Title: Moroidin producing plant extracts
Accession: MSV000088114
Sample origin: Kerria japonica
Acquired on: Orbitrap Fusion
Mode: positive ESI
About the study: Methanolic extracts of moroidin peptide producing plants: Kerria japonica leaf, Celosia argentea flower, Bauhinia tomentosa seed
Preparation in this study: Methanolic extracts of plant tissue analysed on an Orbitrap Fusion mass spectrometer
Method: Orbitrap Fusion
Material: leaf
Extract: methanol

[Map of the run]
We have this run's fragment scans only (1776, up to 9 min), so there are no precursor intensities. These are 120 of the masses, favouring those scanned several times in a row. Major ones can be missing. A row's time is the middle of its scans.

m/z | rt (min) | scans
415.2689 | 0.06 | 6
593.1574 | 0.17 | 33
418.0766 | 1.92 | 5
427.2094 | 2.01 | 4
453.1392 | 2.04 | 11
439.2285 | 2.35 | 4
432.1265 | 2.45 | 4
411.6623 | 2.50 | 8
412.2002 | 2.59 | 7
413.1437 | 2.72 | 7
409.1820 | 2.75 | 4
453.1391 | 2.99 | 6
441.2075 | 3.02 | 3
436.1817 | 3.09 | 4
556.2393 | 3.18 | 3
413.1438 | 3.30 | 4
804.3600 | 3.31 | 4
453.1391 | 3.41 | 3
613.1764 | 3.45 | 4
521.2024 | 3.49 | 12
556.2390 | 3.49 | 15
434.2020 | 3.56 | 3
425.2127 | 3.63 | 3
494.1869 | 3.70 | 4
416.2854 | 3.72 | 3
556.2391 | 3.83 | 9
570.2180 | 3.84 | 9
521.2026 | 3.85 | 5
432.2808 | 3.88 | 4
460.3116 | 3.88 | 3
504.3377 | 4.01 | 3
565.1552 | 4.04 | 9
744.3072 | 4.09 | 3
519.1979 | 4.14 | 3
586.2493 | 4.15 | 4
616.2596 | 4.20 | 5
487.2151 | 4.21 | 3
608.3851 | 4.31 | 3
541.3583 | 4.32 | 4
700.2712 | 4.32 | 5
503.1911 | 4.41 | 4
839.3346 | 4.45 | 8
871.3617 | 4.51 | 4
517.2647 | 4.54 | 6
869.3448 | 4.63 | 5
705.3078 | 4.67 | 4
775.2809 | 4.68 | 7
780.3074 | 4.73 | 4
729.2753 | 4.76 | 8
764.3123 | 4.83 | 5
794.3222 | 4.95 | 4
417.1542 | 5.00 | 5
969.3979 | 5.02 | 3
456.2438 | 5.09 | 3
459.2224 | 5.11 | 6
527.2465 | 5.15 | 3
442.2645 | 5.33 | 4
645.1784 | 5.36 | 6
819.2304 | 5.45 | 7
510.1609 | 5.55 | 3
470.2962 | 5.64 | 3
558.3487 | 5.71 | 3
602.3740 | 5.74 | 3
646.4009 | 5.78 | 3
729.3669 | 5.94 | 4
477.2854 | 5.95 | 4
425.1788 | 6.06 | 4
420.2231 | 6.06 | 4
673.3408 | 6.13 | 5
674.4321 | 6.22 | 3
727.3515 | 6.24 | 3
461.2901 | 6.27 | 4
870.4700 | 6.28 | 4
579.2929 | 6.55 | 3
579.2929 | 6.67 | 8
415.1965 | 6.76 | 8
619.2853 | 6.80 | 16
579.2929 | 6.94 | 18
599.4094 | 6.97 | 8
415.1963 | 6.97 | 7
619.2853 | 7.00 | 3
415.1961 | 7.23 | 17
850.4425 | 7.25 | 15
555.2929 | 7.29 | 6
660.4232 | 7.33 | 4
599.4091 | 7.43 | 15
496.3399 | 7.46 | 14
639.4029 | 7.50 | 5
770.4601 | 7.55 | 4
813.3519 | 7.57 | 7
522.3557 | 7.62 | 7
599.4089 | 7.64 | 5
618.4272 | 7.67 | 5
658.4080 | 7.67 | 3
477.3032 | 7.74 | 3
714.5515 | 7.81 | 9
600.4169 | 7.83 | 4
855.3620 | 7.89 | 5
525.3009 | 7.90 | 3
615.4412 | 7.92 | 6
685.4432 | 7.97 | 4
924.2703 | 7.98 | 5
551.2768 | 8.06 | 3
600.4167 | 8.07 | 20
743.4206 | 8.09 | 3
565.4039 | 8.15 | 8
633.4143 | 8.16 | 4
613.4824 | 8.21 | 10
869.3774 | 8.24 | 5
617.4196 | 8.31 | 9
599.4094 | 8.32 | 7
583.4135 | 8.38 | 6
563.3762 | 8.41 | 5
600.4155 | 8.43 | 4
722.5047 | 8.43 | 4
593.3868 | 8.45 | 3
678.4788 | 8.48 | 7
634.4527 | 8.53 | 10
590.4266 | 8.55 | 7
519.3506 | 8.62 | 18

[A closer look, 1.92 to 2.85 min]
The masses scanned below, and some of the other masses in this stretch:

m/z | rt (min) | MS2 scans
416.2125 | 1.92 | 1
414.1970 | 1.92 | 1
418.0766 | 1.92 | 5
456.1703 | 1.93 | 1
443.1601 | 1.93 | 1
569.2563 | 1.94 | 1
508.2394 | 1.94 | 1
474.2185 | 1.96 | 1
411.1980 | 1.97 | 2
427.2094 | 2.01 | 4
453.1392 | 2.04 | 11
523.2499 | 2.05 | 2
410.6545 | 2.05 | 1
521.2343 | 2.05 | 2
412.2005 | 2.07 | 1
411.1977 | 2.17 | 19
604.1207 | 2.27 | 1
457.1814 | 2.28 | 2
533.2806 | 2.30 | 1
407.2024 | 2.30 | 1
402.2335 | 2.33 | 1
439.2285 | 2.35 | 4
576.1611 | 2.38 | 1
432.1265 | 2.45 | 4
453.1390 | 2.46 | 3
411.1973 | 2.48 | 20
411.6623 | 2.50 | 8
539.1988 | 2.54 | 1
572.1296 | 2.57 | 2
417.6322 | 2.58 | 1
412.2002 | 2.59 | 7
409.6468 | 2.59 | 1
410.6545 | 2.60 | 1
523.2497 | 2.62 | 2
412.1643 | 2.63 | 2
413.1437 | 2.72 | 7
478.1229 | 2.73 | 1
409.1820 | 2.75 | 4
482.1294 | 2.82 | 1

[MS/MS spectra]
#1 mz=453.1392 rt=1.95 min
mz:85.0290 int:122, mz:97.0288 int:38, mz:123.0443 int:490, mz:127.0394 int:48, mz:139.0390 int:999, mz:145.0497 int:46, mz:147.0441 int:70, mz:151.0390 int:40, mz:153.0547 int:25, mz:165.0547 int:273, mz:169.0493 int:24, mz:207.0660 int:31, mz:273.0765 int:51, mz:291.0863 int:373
[M+H]+ of C21H24O11; a weak lead is Catechin 7-O-glucopyranoside, OCC1OC(Oc2cc(O)c3c(c2)OC(c2ccc(O)c(O)c2)C(O)C3)C(O)C(O)C1O or something close to it. Estimated probability 0.53. Class: Flavonoids.
Assigned peaks: 85.0290 = C4H5O2+; 123.0443 = C7H7O2+; 127.0394 = C6H7O3+; 139.0390 = C7H7O3+; 145.0497 = C6H9O4+; 147.0441 = C9H7O2+; 151.0390 = C8H7O3+; 165.0547 = C9H9O3+; 273.0765 = C15H13O5+; 291.0863 = C15H15O6+
Chance of each structure for C21H24O11 [M+H]+: Catechin 7-O-glucopyranoside, OCC1OC(Oc2cc(O)c3c(c2)OC(c2ccc(O)c(O)c2)C(O)C3)C(O)C(O)C1O: 0.38; Catechin-5-O-glucoside, OCC1OC(Oc2cc(O)cc3c2CC(O)C(c2ccc(O)c(O)c2)O3)C(O)C(O)C1O: 0.17; Catechin 4'-O-glucopyranoside, OCC1OC(Oc2ccc(C3Oc4cc(O)cc(O)c4CC3O)cc2O)C(O)C(O)C1O: 0.07; Catechin 3'-glucoside, OCC1OC(Oc2cc(C3Oc4cc(O)cc(O)c4CC3O)ccc2O)C(O)C(O)C1O: 0.05; something else: 0.33

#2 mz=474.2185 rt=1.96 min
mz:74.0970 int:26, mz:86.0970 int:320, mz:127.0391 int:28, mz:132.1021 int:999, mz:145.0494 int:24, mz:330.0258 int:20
Low-mass fragments fit 132.1021 C6H14NO2+, 86.0970 C5H12N+. Candidate ion formulas, none certain: C18H36NO13+, score 0.67. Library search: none.

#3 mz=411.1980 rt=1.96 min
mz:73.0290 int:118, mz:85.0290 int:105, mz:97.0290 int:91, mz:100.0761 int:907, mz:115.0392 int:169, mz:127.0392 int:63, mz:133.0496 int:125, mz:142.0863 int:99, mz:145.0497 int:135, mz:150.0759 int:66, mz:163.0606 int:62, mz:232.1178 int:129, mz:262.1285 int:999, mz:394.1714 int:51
Tentative composition C16H31N2O10+. This scan alone may not settle the call. Estimated probability 0.63.
Assigned peaks: 73.0290 = C3H5O2+; 85.0290 = C4H5O2+; 97.0290 = C5H5O2+; 100.0761 = C5H10NO+; 115.0392 = C5H7O3+; 127.0392 = C6H7O3+; 133.0496 = C5H9O4+; 142.0863 = C7H12NO2+; 145.0497 = C6H9O4+; 150.0759 = C5H12NO4+; 163.0606 = C6H11O5+; 232.1178 = C10H18NO5+; 262.1285 = C11H20NO6+; 394.1714 = C16H28NO10+

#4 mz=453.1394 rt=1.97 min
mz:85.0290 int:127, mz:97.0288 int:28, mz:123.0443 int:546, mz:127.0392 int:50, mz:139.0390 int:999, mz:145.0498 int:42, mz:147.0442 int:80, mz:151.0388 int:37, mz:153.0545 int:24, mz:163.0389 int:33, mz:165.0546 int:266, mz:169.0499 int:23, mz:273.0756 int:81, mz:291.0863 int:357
[M+H]+ of C21H24O11; a weak lead is Catechin 7-O-glucopyranoside, OCC1OC(Oc2cc(O)c3c(c2)OC(c2ccc(O)c(O)c2)C(O)C3)C(O)C(O)C1O or something close to it. Estimated probability 0.53. Class: Flavonoids.
Assigned peaks: 85.0290 = C4H5O2+; 123.0443 = C7H7O2+; 127.0392 = C6H7O3+; 139.0390 = C7H7O3+; 145.0498 = C6H9O4+; 147.0442 = C9H7O2+; 165.0546 = C9H9O3+; 273.0756 = C15H13O5+; 291.0863 = C15H15O6+
Chance of each structure for C21H24O11 [M+H]+: Catechin 7-O-glucopyranoside, OCC1OC(Oc2cc(O)c3c(c2)OC(c2ccc(O)c(O)c2)C(O)C3)C(O)C(O)C1O: 0.38; Catechin-5-O-glucoside, OCC1OC(Oc2cc(O)cc3c2CC(O)C(c2ccc(O)c(O)c2)O3)C(O)C(O)C1O: 0.17; Catechin 4'-O-glucopyranoside, OCC1OC(Oc2ccc(C3Oc4cc(O)cc(O)c4CC3O)cc2O)C(O)C(O)C1O: 0.07; Catechin 3'-glucoside, OCC1OC(Oc2cc(C3Oc4cc(O)cc(O)c4CC3O)ccc2O)C(O)C(O)C1O: 0.05; something else: 0.33

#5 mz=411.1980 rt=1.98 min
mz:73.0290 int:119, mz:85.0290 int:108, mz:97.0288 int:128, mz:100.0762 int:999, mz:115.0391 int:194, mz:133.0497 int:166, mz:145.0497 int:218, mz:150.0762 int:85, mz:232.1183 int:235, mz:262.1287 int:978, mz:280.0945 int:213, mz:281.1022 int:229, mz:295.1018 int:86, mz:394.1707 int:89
Tentative composition C16H31N2O10+. This scan alone may not settle the call. Estimated probability 0.70.
Assigned peaks: 73.0290 = C3H5O2+; 85.0290 = C4H5O2+; 97.0288 = C5H5O2+; 100.0762 = C5H10NO+; 115.0391 = C5H7O3+; 133.0497 = C5H9O4+; 145.0497 = C6H9O4+; 150.0762 = C5H12NO4+; 232.1183 = C10H18NO5+; 262.1287 = C11H20NO6+; 280.0945 = C14H16O6+•; 281.1022 = C14H17O6+; 295.1018 = C11H19O9+; 394.1707 = C16H28NO10+

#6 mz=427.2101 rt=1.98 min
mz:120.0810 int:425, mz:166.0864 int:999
Low-mass fragments fit 166.0864 C9H12NO2+, 120.0810 C8H10N+. Formula: undetermined. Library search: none.

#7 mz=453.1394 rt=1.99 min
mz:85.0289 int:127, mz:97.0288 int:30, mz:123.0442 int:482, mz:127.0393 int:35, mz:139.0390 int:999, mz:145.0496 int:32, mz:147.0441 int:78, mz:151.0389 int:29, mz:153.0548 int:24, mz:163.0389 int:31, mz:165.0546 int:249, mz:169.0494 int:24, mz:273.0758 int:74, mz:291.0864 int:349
[M+H]+ of C21H24O11; a weak lead is Catechin 7-O-glucopyranoside, OCC1OC(Oc2cc(O)c3c(c2)OC(c2ccc(O)c(O)c2)C(O)C3)C(O)C(O)C1O or something close to it. Estimated probability 0.53. Class: Flavonoids.
Assigned peaks: 85.0289 = C4H5O2+; 123.0442 = C7H7O2+; 139.0390 = C7H7O3+; 147.0441 = C9H7O2+; 165.0546 = C9H9O3+; 273.0758 = C15H13O5+; 291.0864 = C15H15O6+
Chance of each structure for C21H24O11 [M+H]+: Catechin 7-O-glucopyranoside, OCC1OC(Oc2cc(O)c3c(c2)OC(c2ccc(O)c(O)c2)C(O)C3)C(O)C(O)C1O: 0.38; Catechin-5-O-glucoside, OCC1OC(Oc2cc(O)cc3c2CC(O)C(c2ccc(O)c(O)c2)O3)C(O)C(O)C1O: 0.17; Catechin 4'-O-glucopyranoside, OCC1OC(Oc2ccc(C3Oc4cc(O)cc(O)c4CC3O)cc2O)C(O)C(O)C1O: 0.07; Catechin 3'-glucoside, OCC1OC(Oc2cc(C3Oc4cc(O)cc(O)c4CC3O)ccc2O)C(O)C(O)C1O: 0.05; something else: 0.33

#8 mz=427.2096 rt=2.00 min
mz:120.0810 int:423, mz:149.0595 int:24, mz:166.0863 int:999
Low-mass fragments fit 166.0863 C9H12NO2+, 120.0810 C8H10N+. Formula: undetermined. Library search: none.

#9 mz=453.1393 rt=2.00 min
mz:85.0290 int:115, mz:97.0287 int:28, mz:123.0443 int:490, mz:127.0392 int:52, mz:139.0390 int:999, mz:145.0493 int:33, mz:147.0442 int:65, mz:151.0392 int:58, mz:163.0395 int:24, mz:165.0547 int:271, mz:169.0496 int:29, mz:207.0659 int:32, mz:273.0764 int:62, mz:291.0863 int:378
[M+H]+ of C21H24O11; a weak lead is Catechin 7-O-glucopyranoside, OCC1OC(Oc2cc(O)c3c(c2)OC(c2ccc(O)c(O)c2)C(O)C3)C(O)C(O)C1O or something close to it. Estimated probability 0.53. Class: Flavonoids.
Assigned peaks: 85.0290 = C4H5O2+; 123.0443 = C7H7O2+; 127.0392 = C6H7O3+; 139.0390 = C7H7O3+; 147.0442 = C9H7O2+; 151.0392 = C8H7O3+; 165.0547 = C9H9O3+; 273.0764 = C15H13O5+; 291.0863 = C15H15O6+
Chance of each structure for C21H24O11 [M+H]+: Catechin 7-O-glucopyranoside, OCC1OC(Oc2cc(O)c3c(c2)OC(c2ccc(O)c(O)c2)C(O)C3)C(O)C(O)C1O: 0.38; Catechin-5-O-glucoside, OCC1OC(Oc2cc(O)cc3c2CC(O)C(c2ccc(O)c(O)c2)O3)C(O)C(O)C1O: 0.17; Catechin 4'-O-glucopyranoside, OCC1OC(Oc2ccc(C3Oc4cc(O)cc(O)c4CC3O)cc2O)C(O)C(O)C1O: 0.07; Catechin 3'-glucoside, OCC1OC(Oc2cc(C3Oc4cc(O)cc(O)c4CC3O)ccc2O)C(O)C(O)C1O: 0.05; something else: 0.33

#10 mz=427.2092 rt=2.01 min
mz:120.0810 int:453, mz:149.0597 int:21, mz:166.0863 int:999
Low-mass fragments fit 120.0810 C8H10N+. Formula: undetermined. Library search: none.

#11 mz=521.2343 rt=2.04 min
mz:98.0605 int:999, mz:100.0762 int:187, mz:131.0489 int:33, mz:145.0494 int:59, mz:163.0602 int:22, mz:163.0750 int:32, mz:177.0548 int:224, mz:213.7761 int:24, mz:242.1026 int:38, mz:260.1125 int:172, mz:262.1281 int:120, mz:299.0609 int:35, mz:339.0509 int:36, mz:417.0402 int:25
Candidate ion formulas, none certain: C22H37N2O12+, score 0.71. Under C22H37N2O12+: fragment formulas: 262.1281 C11H20NO6+, 260.1125 C11H18NO6+, 177.0548 C10H9O3+, 145.0494 C6H9O4+, 100.0762 C5H10NO+, 98.0605 C5H8NO+. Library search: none.

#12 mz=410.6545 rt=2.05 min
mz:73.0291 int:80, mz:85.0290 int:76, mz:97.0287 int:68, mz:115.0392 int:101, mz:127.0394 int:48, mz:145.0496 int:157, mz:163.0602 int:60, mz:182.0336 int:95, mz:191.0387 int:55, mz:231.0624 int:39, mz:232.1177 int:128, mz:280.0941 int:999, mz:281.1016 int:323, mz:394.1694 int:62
Low-mass fragments fit 163.0602 C6H11O5+, 145.0496 C6H9O4+, 115.0392 C5H7O3+, 97.0287 C5H5O2+, 85.0290 C4H5O2+. Formula: undetermined. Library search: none.

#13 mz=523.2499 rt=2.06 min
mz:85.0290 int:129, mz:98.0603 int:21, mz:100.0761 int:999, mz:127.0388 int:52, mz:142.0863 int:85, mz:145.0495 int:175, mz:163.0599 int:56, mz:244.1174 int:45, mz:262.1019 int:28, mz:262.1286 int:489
Low-mass fragments fit 145.0495 C6H9O4+, 142.0863 C7H12NO2+, 127.0388 C6H7O3+, 100.0761 C5H10NO+, 85.0290 C4H5O2+. Formula: undetermined. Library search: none.

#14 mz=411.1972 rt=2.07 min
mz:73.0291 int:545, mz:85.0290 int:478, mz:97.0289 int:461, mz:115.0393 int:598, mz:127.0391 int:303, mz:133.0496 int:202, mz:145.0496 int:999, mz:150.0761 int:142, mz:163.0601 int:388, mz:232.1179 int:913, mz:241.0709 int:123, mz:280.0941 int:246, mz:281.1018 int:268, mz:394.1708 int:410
C16H31N2O10+; most likely C16H27NO10 as [M+NH4]+. No structure assigned. Estimated probability 1.00. Class: Organooxygen compounds.
Assigned peaks: 73.0291 = C3H5O2+; 85.0290 = C4H5O2+; 97.0289 = C5H5O2+; 115.0393 = C5H7O3+; 127.0391 = C6H7O3+; 133.0496 = C5H9O4+; 145.0496 = C6H9O4+; 150.0761 = C5H12NO4+; 163.0601 = C6H11O5+; 232.1179 = C10H18NO5+; 280.0941 = C14H16O6+•; 281.1018 = C14H17O6+; 394.1708 = C16H28NO10+

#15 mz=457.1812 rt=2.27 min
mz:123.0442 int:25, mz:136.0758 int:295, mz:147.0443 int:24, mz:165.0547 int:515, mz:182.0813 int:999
Candidate ion formulas, none certain: C20H29N2O10+, score 0.70. If right, neutral C20H28N2O10, [M+H]+. Under C20H29N2O10+: assigned ions: 182.0813 C9H12NO3+, 165.0547 C9H9O3+, 136.0758 C8H10NO+. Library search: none.

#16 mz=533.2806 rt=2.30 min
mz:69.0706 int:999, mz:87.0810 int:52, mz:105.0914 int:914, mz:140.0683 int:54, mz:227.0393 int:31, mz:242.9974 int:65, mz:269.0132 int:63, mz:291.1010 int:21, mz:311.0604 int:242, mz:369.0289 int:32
Low-mass fragments fit 105.0914 C5H13O2+, 87.0810 C5H11O+. Formula: undetermined. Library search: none.

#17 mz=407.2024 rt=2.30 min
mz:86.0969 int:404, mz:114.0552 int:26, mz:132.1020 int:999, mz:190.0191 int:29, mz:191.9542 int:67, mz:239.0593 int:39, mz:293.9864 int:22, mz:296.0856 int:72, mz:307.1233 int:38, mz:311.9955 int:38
Low-mass fragments fit 132.1020 C6H14NO2+, 86.0969 C5H12N+. Candidate ion formulas, none certain: C17H31N2O9+, score 0.34. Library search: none.

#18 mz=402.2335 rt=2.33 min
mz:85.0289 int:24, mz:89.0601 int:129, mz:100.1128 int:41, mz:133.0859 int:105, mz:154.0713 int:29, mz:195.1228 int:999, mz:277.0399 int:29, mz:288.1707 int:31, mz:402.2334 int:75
Candidate ion formulas, none certain: C16H36NO10+, score 0.67. If right, neutral C16H32O10, [M+NH4]+. Under C16H36NO10+: peaks explained: 195.1228 C8H19O5+, 133.0859 C6H13O3+, 89.0601 C4H9O2+. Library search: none.

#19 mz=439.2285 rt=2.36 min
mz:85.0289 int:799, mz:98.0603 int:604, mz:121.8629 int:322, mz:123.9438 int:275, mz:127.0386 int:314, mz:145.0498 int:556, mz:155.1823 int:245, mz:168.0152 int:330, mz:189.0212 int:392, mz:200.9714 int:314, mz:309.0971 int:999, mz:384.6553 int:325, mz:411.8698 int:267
Tentative composition C18H35N2O10+. This scan alone may not settle the call.

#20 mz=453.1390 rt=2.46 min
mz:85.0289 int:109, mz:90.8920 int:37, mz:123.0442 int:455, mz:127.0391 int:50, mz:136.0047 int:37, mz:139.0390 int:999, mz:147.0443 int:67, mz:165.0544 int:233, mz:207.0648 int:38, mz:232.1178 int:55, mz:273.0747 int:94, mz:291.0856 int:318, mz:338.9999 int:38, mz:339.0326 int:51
[M+H]+ of C21H24O11; a weak lead is Catechin 7-O-glucopyranoside, OCC1OC(Oc2cc(O)c3c(c2)OC(c2ccc(O)c(O)c2)C(O)C3)C(O)C(O)C1O or something close to it. Estimated probability 0.52. Class: Flavonoids.
Assigned peaks: 85.0289 = C4H5O2+; 123.0442 = C7H7O2+; 127.0391 = C6H7O3+; 139.0390 = C7H7O3+; 147.0443 = C9H7O2+; 165.0544 = C9H9O3+; 291.0856 = C15H15O6+
Chance of each structure for C21H24O11 [M+H]+: Catechin 7-O-glucopyranoside, OCC1OC(Oc2cc(O)c3c(c2)OC(c2ccc(O)c(O)c2)C(O)C3)C(O)C(O)C1O: 0.37; Catechin-5-O-glucoside, OCC1OC(Oc2cc(O)cc3c2CC(O)C(c2ccc(O)c(O)c2)O3)C(O)C(O)C1O: 0.17; Catechin 4'-O-glucopyranoside, OCC1OC(Oc2ccc(C3Oc4cc(O)cc(O)c4CC3O)cc2O)C(O)C(O)C1O: 0.07; Catechin 3'-glucoside, OCC1OC(Oc2cc(C3Oc4cc(O)cc(O)c4CC3O)ccc2O)C(O)C(O)C1O: 0.05; something else: 0.34

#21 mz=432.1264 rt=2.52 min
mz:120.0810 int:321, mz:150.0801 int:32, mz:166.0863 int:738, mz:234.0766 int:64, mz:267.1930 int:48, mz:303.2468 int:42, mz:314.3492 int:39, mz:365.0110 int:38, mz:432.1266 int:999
C16H27KNO10+; most likely C16H27NO10 as [M+K]+. No structure assigned. Estimated probability 0.92. Class: Organooxygen compounds. This ion alone may not settle the call.
Assigned peaks: 120.0810 = C8H10N+; 166.0863 = C9H12NO2+; 234.0766 = C12H12NO4+; 432.1266 = C16H27KNO10+ precursor

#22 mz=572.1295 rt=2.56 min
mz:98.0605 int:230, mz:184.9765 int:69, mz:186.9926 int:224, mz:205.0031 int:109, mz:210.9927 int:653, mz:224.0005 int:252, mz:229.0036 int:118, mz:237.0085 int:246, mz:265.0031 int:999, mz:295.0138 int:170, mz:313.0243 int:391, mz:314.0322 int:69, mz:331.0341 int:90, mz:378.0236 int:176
Low-mass fragments fit 98.0605 C5H8NO+. Formula: undetermined. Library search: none.

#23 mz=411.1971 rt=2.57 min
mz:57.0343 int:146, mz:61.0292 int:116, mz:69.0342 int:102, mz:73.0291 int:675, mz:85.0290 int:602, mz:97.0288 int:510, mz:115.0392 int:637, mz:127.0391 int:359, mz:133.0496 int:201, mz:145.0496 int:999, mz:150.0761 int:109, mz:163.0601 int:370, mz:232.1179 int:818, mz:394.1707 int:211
C16H31N2O10+; most likely C16H27NO10 as [M+NH4]+. No structure assigned. Estimated probability 1.00. Class: Organooxygen compounds.
Assigned peaks: 57.0343 = C3H5O+; 61.0292 = C2H5O2+; 69.0342 = C4H5O+; 73.0291 = C3H5O2+; 85.0290 = C4H5O2+; 97.0288 = C5H5O2+; 115.0392 = C5H7O3+; 127.0391 = C6H7O3+; 133.0496 = C5H9O4+; 145.0496 = C6H9O4+; 150.0761 = C5H12NO4+; 163.0601 = C6H11O5+; 232.1179 = C10H18NO5+; 394.1707 = C16H28NO10+

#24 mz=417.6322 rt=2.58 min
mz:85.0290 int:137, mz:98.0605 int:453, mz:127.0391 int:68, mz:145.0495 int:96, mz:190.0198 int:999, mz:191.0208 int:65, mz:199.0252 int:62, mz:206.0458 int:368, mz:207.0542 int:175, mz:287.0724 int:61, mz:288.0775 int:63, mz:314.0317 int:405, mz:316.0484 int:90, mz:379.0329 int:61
Low-mass fragments fit 145.0495 C6H9O4+, 127.0391 C6H7O3+, 98.0605 C5H8NO+. Formula: undetermined. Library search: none.

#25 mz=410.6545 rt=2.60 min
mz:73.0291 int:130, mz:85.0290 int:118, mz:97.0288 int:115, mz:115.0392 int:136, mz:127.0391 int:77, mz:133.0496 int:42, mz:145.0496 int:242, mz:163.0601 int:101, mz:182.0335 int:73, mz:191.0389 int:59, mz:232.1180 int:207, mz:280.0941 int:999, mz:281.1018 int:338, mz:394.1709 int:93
Low-mass fragments fit 163.0601 C6H11O5+, 145.0496 C6H9O4+, 127.0391 C6H7O3+, 115.0392 C5H7O3+, 97.0288 C5H5O2+, 85.0290 C4H5O2+. Formula: undetermined. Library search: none.

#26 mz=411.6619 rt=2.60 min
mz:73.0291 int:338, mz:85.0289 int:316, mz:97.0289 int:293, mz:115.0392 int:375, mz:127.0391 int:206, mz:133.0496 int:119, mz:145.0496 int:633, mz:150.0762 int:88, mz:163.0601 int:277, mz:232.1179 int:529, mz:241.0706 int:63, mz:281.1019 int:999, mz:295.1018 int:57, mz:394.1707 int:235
Low-mass fragments fit 163.0601 C6H11O5+, 150.0762 C5H12NO4+, 145.0496 C6H9O4+, 133.0496 C5H9O4+, 127.0391 C6H7O3+, 115.0392 C5H7O3+, 97.0289 C5H5O2+, 85.0289 C4H5O2+. Formula: undetermined. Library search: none.

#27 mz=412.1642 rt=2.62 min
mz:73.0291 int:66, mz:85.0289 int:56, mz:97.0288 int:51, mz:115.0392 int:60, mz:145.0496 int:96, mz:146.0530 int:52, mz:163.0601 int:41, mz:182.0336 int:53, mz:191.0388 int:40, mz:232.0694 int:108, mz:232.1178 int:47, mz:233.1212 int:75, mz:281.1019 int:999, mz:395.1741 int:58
Low-mass fragments fit 145.0496 C6H9O4+, 115.0392 C5H7O3+, 97.0288 C5H5O2+, 85.0289 C4H5O2+. Formula: undetermined. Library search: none.

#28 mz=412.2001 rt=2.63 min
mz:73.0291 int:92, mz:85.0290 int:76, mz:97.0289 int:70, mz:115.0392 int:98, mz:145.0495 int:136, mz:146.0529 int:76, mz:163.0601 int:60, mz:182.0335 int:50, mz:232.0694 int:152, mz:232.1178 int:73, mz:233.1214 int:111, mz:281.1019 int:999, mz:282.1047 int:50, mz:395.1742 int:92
C16H31N2O10+; most likely C16H27NO10 as [M+NH4]+. No structure assigned. Estimated probability 0.85. Class: Organooxygen compounds. What was isolated is the M+1 isotope of that ion.

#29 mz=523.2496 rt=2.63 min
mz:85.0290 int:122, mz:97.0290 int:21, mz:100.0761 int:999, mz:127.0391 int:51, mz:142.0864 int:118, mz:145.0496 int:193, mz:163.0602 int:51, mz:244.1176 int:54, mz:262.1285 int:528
The ion at 262.1285 would be the monomer if this is a proton-bound dimer. Candidate ion formulas, none certain: C22H39N2O12+, score 0.71. Under C22H39N2O12+: fragment formulas: 262.1285 C11H20NO6+, 244.1176 C11H18NO5+, 163.0602 C6H11O5+, 145.0496 C6H9O4+, 142.0864 C7H12NO2+, 127.0391 C6H7O3+, 100.0761 C5H10NO+, 85.0290 C4H5O2+. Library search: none.

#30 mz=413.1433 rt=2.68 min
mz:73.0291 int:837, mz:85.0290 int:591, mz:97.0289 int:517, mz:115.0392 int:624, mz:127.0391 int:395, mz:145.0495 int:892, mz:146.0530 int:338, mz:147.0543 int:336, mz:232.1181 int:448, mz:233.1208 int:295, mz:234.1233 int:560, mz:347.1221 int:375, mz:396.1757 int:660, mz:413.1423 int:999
Low-mass fragments fit 145.0495 C6H9O4+, 127.0391 C6H7O3+, 115.0392 C5H7O3+, 97.0289 C5H5O2+, 85.0290 C4H5O2+. Formula: undetermined. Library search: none.

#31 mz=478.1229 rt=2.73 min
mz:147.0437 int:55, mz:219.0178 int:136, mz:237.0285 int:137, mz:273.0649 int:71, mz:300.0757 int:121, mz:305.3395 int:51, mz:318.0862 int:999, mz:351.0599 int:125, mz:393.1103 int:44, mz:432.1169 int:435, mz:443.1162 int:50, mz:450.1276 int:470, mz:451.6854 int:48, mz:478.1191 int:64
Mass differences fit CO to 450.1276, CH2O2 to 432.1169. Formula: undetermined. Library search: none.

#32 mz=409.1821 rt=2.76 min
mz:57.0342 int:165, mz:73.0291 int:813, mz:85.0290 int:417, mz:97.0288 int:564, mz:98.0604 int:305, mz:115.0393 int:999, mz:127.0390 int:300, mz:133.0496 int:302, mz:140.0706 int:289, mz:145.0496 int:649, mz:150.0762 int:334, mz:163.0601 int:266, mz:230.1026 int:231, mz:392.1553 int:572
C16H29N2O10+; most likely C16H25NO10 as [M+NH4]+. No structure assigned. Estimated probability 1.00.
Assigned peaks: 57.0342 = C3H5O+; 73.0291 = C3H5O2+; 85.0290 = C4H5O2+; 97.0288 = C5H5O2+; 98.0604 = C5H8NO+; 115.0393 = C5H7O3+; 127.0390 = C6H7O3+; 133.0496 = C5H9O4+; 140.0706 = C7H10NO2+; 145.0496 = C6H9O4+; 150.0762 = C5H12NO4+; 163.0601 = C6H11O5+; 230.1026 = C10H16NO5+; 392.1553 = C16H26NO10+
Chance of each structure for C16H25NO10 [M+NH4]+: Proacaciberin, C=C(C)C(C#N)OC1OC(COC2OCC(O)C(O)C2O)C(O)C(O)C1O: 0.26; something else: 0.74

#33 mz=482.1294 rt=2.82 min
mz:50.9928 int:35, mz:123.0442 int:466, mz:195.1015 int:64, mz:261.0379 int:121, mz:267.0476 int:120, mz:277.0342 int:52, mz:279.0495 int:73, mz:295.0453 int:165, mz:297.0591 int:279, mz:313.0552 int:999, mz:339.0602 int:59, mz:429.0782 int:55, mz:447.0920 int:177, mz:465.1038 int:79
C21H24NO12+; most likely C21H20O12 as [M+NH4]+. No structure assigned. Estimated probability 0.99. Class: Flavonoids.
Assigned peaks: 123.0442 = C7H7O2+; 195.1015 = C11H15O3+; 277.0342 = C13H9O7+; 279.0495 = C13H11O7+; 295.0453 = C13H11O8+; 313.0552 = C13H13O9+; 447.0920 = C21H19O11+; 465.1038 = C21H21O12+

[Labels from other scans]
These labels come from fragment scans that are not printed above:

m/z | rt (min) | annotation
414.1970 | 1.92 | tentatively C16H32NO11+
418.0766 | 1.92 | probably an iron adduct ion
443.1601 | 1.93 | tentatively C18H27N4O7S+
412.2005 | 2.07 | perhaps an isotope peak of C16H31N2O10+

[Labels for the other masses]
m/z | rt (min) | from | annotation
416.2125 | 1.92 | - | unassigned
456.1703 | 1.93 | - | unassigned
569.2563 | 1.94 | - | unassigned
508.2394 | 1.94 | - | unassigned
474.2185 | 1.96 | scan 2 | unassigned
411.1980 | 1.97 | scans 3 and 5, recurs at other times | tentatively C16H31N2O10+ (perhaps background, or a peak's tail)
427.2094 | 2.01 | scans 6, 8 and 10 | unassigned
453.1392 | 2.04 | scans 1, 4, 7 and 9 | tentatively Catechin 7-O-glucopyranoside or an isomer, C21H24O11 [M+H]+
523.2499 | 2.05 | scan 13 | unassigned
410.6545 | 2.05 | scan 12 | unassigned
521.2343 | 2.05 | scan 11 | unassigned
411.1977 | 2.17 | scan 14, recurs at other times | probably C16H27NO10 [M+NH4]+ (perhaps background, or a peak's tail)
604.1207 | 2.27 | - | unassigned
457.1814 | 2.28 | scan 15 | unassigned
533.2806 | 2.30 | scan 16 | unassigned
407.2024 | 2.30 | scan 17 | unassigned
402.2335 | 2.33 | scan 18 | unassigned
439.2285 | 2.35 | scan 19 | tentatively C18H35N2O10+
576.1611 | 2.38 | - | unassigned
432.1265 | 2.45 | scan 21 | probably C16H27NO10 [M+K]+
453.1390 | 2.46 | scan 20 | tentatively Catechin 7-O-glucopyranoside or an isomer, C21H24O11 [M+H]+
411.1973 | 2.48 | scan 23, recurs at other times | probably C16H27NO10 [M+NH4]+ (perhaps background, or a peak's tail)
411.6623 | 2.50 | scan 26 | unassigned
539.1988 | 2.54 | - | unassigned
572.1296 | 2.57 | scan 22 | unassigned
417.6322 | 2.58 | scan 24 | unassigned
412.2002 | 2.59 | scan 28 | perhaps an isotope peak of C16H31N2O10+
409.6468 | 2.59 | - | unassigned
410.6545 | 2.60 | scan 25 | unassigned
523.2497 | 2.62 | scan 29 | unassigned
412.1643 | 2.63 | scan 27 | unassigned
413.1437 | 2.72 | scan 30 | unassigned
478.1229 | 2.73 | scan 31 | unassigned
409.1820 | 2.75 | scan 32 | probably C16H25NO10 [M+NH4]+
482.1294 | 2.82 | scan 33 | probably C21H20O12 [M+NH4]+